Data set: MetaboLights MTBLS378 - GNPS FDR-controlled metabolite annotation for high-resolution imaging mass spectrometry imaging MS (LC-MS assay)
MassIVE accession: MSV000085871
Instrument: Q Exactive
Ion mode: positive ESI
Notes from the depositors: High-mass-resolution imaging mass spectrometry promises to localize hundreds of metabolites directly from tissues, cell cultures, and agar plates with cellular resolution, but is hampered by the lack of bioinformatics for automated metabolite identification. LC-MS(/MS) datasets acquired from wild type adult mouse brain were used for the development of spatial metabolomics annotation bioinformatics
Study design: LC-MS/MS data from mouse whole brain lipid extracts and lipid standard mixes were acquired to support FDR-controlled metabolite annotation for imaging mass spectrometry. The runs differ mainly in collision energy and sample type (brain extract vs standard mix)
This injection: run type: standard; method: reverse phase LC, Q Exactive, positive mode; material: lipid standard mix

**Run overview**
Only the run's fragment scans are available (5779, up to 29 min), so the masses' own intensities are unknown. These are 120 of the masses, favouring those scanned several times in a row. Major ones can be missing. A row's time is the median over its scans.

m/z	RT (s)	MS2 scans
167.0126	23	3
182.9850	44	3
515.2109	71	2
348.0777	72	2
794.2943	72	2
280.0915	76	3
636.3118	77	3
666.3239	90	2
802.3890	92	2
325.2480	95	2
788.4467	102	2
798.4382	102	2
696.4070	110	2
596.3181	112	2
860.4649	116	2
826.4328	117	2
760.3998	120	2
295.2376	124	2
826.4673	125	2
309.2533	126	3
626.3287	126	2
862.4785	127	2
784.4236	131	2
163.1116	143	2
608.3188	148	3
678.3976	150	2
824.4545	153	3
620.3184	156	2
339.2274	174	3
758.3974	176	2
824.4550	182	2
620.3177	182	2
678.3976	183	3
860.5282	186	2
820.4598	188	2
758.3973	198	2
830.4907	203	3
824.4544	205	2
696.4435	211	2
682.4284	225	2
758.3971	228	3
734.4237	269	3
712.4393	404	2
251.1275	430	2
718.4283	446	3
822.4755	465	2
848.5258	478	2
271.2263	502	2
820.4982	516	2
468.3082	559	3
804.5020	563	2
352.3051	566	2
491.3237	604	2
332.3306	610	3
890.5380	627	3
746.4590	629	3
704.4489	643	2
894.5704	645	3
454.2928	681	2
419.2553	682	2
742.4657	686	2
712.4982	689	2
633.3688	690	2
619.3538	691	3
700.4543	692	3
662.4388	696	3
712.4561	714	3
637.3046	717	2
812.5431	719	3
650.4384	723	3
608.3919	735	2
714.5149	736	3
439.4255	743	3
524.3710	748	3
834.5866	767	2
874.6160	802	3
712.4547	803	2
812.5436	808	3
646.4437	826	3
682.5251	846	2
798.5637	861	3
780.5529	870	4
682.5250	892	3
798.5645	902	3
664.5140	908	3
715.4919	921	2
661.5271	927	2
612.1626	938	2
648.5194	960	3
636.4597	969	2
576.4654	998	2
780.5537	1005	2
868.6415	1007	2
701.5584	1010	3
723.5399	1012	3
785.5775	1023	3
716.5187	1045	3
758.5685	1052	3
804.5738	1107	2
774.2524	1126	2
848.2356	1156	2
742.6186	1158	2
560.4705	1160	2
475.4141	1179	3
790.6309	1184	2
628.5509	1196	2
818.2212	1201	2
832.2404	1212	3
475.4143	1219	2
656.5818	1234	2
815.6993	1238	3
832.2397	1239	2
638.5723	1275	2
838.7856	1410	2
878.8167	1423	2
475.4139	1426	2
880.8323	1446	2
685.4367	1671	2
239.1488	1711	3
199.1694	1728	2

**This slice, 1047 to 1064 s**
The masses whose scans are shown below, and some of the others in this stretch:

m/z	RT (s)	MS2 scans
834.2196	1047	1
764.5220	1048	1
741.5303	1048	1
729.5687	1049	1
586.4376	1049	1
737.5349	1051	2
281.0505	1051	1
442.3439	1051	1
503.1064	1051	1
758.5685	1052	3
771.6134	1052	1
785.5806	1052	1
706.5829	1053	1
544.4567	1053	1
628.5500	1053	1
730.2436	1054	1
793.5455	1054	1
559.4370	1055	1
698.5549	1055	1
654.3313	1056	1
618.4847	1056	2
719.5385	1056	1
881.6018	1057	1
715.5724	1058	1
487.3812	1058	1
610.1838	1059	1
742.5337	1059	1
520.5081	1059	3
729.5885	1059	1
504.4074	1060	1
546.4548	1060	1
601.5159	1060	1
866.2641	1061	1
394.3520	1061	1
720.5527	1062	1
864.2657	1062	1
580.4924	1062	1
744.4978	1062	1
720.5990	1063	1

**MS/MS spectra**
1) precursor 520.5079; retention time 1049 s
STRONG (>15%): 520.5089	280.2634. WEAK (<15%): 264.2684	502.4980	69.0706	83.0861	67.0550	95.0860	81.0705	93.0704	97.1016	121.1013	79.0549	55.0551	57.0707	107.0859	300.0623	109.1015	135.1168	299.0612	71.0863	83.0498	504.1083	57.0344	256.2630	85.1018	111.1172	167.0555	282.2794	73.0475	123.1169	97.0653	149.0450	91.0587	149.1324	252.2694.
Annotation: Composition C34H66NO2+; not identified further.
Peak assignments:
  55.0551: C4H7+
  57.0344: C3H5O+
  57.0707: C4H9+
  67.0550: C5H7+
  69.0706: C5H9+
  71.0863: C5H11+
  79.0549: C6H7+
  81.0705: C6H9+
  83.0498: C5H7O+
  83.0861: C6H11+
  85.1018: C6H13+
  93.0704: C7H9+
  95.0860: C7H11+
  97.0653: C6H9O+
  97.1016: C7H13+
  107.0859: C8H11+
  109.1015: C8H13+
  111.1172: C8H15+
  121.1013: C9H13+
  123.1169: C9H15+
  135.1168: C10H15+
  149.1324: C11H17+
  252.2694: C17H34N+
  282.2794: C18H36NO+
  520.5089: C34H66NO2+ (precursor)

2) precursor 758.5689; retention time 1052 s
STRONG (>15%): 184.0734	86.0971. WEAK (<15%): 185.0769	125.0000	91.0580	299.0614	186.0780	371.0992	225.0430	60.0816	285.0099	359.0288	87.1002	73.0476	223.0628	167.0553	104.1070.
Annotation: PC 34:2, C42H80NO8P, [M+H]+; phosphatidylcholine by its class-specific fragments.
Peak assignments:
  86.0971: C5H12N+

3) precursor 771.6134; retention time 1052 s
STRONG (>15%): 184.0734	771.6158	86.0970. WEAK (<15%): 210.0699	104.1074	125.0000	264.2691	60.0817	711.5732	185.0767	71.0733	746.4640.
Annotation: Fragments with one fitting formula: 104.1074 C5H14NO+, 86.0970 C5H12N+. No confident formula. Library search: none.

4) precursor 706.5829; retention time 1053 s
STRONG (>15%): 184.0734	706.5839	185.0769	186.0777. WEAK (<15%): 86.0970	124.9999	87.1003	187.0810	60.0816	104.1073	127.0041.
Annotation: Fragments with one fitting formula: 86.0970 C5H12N+. Ranked ion formulas (unconfirmed): C38H81N3O6P+, score 0.08. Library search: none.

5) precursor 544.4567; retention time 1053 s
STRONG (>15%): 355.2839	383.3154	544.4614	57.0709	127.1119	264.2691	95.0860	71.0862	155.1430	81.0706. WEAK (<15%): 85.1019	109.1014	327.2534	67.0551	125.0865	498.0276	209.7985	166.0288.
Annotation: Composition C31H62NO6+; not identified further.
Peak assignments:
  57.0709: C4H9+
  67.0551: C5H7+
  71.0862: C5H11+
  81.0706: C6H9+
  85.1019: C6H13+
  95.0860: C7H11+
  109.1014: C8H13+
  127.1119: C8H15O+
  155.1430: C10H19O+
  264.2691: C18H34N+
  327.2534: C19H35O4+
  544.4614: C31H62NO6+ (precursor)

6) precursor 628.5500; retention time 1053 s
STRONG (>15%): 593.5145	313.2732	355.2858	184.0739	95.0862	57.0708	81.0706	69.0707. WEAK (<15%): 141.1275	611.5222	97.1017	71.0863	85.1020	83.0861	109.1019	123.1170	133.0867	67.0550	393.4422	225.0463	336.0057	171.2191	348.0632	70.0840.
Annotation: Tentative composition C37H74NO6+.
Peak assignments:
  57.0708: C4H9+
  67.0550: C5H7+
  69.0707: C5H9+
  71.0863: C5H11+
  81.0706: C6H9+
  83.0861: C6H11+
  85.1020: C6H13+
  95.0862: C7H11+
  97.1017: C7H13+
  109.1019: C8H13+
  123.1170: C9H15+
  141.1275: C9H17O+
  355.2858: C21H39O4+
  593.5145: C37H69O5+ (loss of H2O + NH3)

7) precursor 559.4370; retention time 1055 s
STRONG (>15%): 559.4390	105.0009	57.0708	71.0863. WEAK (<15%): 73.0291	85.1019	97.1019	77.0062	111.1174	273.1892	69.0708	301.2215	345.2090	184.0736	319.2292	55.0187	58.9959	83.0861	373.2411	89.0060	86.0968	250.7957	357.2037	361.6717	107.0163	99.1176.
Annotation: Composition C32H63O5S+; not identified further.
Peak assignments:
  57.0708: C4H9+
  71.0863: C5H11+
  73.0291: C3H5O2+
  77.0062: C2H5OS+
  85.1019: C6H13+
  97.1019: C7H13+
  105.0009: C3H5O2S+
  111.1174: C8H15+
  273.1892: C15H29O2S+
  559.4390: C32H63O5S+ (precursor)

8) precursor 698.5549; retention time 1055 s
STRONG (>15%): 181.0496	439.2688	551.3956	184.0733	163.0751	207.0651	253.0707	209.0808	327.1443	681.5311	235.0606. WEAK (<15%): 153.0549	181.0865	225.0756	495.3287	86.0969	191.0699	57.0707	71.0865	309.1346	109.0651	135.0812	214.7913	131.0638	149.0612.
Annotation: Mass differences fit NH3 to 681.5311. Fragments with one fitting formula: 86.0969 C5H12N+, 71.0865 C5H11+, 57.0707 C4H9+. No confident formula. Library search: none.

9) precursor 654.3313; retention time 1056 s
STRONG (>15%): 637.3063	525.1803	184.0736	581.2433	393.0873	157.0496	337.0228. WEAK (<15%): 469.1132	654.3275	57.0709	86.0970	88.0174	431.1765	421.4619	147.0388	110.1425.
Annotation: Tentative composition C33H54NO8P2+.
Peak assignments:
  57.0709: C4H9+
  157.0496: C7H9O4+
  393.0873: C15H23O8P2+
  525.1803: C25H35O8P2+
  581.2433: C29H43O8P2+ (loss of C4H11N)
  637.3063: C33H51O8P2+ (loss of NH3)
  654.3275: C33H54NO8P2+ (precursor)

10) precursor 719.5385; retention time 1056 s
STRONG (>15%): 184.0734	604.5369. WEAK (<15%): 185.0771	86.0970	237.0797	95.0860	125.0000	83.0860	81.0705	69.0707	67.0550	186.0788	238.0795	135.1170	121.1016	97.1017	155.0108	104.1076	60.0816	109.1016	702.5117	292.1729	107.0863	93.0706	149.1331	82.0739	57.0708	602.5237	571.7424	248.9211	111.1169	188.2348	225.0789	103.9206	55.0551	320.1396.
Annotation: Fragments with one fitting formula: 95.0860 C7H11+, 86.0970 C5H12N+, 83.0860 C6H11+, 81.0705 C6H9+, 69.0707 C5H9+, 67.0550 C5H7+. No confident formula. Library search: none.

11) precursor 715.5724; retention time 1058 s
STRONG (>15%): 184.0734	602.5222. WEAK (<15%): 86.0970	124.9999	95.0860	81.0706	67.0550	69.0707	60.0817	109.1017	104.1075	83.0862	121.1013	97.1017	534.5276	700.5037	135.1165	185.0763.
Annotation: sphingomyelin; SM 35:2;O2; C40H79N2O6P; [M+H]+.
Peak assignments:
  86.0970: C5H12N+

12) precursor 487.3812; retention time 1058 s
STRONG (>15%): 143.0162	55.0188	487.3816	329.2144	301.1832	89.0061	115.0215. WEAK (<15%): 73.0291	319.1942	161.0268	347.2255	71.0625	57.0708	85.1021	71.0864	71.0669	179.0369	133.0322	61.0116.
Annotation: C28H55O4S+; most likely C28H54O4S as [M+H]+. No structure assigned. Class: Carboxylic acids and derivatives.
Peak assignments:
  55.0188: C3H3O+
  57.0708: C4H9+
  73.0291: C3H5O2+
  89.0061: C3H5OS+
  115.0215: C5H7OS+
  143.0162: C6H7O2S+
  161.0268: C6H9O3S+
  319.1942: C16H31O4S+
  347.2255: C18H35O4S+
  487.3816: C28H55O4S+ (precursor)
Ranked candidates for C28H54O4S [M+H]+:
  0.13 CCCCCCCCCCCCOC(=O)CCSCCC(=O)OCCCCCCCCCC (in silico)
  0.06 butyl 3-(3-octadecoxy-3-oxopropyl)sulfanylpropanoate, CCCCCCCCCCCCCCCCCCOC(=O)CCSCCC(=O)OCCCC
  0.81 none of these

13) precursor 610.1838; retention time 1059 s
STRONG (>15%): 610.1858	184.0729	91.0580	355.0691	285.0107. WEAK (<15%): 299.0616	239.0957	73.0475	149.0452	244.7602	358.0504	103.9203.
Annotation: Likely siloxane background ion.

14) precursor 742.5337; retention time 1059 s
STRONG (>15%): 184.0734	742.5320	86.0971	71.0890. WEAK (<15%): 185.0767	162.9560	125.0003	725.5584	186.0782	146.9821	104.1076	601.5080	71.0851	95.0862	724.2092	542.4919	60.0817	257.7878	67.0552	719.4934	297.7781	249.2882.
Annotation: Fragments with one fitting formula: 86.0971 C5H12N+. Ranked ion formulas (unconfirmed): C39H78NNaO8P+, score 0.29. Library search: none.

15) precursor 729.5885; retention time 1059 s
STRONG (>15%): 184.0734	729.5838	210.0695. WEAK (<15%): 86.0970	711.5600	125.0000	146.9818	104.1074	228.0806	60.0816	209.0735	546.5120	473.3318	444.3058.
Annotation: C41H82N2O6P+; most likely C41H81N2O6P as [M+H]+. No structure assigned.
Peak assignments:
  86.0970: C5H12N+

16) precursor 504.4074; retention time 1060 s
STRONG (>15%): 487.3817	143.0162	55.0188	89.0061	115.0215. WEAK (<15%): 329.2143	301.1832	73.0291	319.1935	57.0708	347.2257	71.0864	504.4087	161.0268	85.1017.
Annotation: Comes out with scan 12, and together they fit one molecule, C28H54O4S, as [M+H]+ there and [M+NH4]+ here. The ion is then C28H58NO4S+.
Peak assignments:
  55.0188: C3H3O+
  73.0291: C3H5O2+
  89.0061: C3H5OS+
  115.0215: C5H7OS+
  143.0162: C6H7O2S+
  487.3817: C28H55O4S+ (loss of NH3)
  504.4087: C28H58NO4S+ (precursor)

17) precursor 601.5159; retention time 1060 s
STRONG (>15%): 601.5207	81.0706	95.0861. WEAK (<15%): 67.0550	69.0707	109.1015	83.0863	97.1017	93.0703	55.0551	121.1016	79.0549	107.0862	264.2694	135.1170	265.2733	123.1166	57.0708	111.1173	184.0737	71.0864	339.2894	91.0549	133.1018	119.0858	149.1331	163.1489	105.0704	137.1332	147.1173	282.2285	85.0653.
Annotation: C39H69O4+; most likely C39H70O5 as [M+H-H2O]+. No structure assigned.
Peak assignments:
  55.0551: C4H7+
  57.0708: C4H9+
  67.0550: C5H7+
  69.0707: C5H9+
  71.0864: C5H11+
  79.0549: C6H7+
  81.0706: C6H9+
  83.0863: C6H11+
  91.0549: C7H7+
  93.0703: C7H9+
  95.0861: C7H11+
  97.1017: C7H13+
  105.0704: C8H9+
  107.0862: C8H11+
  109.1015: C8H13+
  111.1173: C8H15+
  119.0858: C9H11+
  121.1016: C9H13+
  123.1166: C9H15+
  133.1018: C10H13+
  135.1170: C10H15+
  137.1332: C10H17+
  149.1331: C11H17+
  163.1489: C12H19+
  339.2894: C21H39O3+
  601.5207: C39H69O4+ (precursor)

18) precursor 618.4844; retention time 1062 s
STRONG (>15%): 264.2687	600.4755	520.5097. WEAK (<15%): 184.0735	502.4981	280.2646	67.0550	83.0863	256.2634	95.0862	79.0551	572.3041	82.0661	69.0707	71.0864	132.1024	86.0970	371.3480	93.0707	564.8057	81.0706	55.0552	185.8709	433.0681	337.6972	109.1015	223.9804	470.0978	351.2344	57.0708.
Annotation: C34H69NO6P+; most likely C34H68NO6P as [M+H]+. No structure assigned.
Peak assignments:
  67.0550: C5H7+
  264.2687: C18H34N+
  280.2646: C18H34NO+
  520.5097: C34H66NO2+ (loss of H3PO4)
  600.4755: C34H67NO5P+ (loss of H2O)

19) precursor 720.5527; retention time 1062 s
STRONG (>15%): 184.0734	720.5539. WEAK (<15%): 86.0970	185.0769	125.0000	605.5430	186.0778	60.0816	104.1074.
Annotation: Level 3: PC 31:0 | C39H78NO8P | [M+H]+. Only the total of carbons and double bonds is known.
Peak assignments:
  86.0970: C5H12N+
  720.5539: C39H79NO8P+ (precursor)

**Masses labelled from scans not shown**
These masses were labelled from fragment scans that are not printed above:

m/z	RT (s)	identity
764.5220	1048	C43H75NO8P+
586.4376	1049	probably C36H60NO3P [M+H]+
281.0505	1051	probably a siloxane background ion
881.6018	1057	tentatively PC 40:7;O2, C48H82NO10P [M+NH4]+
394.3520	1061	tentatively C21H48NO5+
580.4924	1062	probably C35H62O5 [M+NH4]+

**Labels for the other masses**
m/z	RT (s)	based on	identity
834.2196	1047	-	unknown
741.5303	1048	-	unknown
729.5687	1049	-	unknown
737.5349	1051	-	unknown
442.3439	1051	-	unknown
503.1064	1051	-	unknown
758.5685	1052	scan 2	PC 34:2, C42H80NO8P [M+H]+
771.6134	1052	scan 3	unknown
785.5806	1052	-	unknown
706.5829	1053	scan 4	unknown
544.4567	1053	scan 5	C31H62NO6+
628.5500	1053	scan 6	tentatively C37H74NO6+
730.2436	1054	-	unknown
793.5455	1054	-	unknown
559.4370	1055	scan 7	C32H63O5S+
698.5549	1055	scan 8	unknown
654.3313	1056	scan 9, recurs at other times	tentatively C33H54NO8P2+ (perhaps background, or a peak's tail)
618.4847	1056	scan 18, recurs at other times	probably C34H68NO6P [M+H]+ (perhaps background, or a peak's tail)
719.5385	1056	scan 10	unknown
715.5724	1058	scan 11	SM 35:2;O2, C40H79N2O6P [M+H]+
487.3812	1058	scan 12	probably C28H54O4S [M+H]+
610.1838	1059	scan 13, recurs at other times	probably a siloxane background ion (perhaps background, or a peak's tail)
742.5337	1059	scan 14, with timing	probably [M+Na]+ of the molecule that gives 720.5527 (PC 31:0)
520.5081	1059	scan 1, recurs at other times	C34H66NO2+ (perhaps background, or a peak's tail)
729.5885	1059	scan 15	probably C41H81N2O6P [M+H]+
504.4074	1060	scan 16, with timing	probably [M+NH4]+ of the molecule that gives 487.3812 (C28H54O4S)
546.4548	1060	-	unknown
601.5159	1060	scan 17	probably C39H70O5 [M+H-H2O]+
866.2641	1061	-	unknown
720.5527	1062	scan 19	PC 31:0, C39H78NO8P [M+H]+
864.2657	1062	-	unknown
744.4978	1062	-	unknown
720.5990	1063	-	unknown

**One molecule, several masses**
- At 1058 s, 2 masses probably come from one molecule, C28H54O4S: 487.3812 [M+H]+ and 504.4074 [M+NH4]+.
- At 1062 s, 2 masses probably come from one molecule, PC 31:0 (C39H78NO8P): 720.5527 [M+H]+ and 742.5337 [M+Na]+.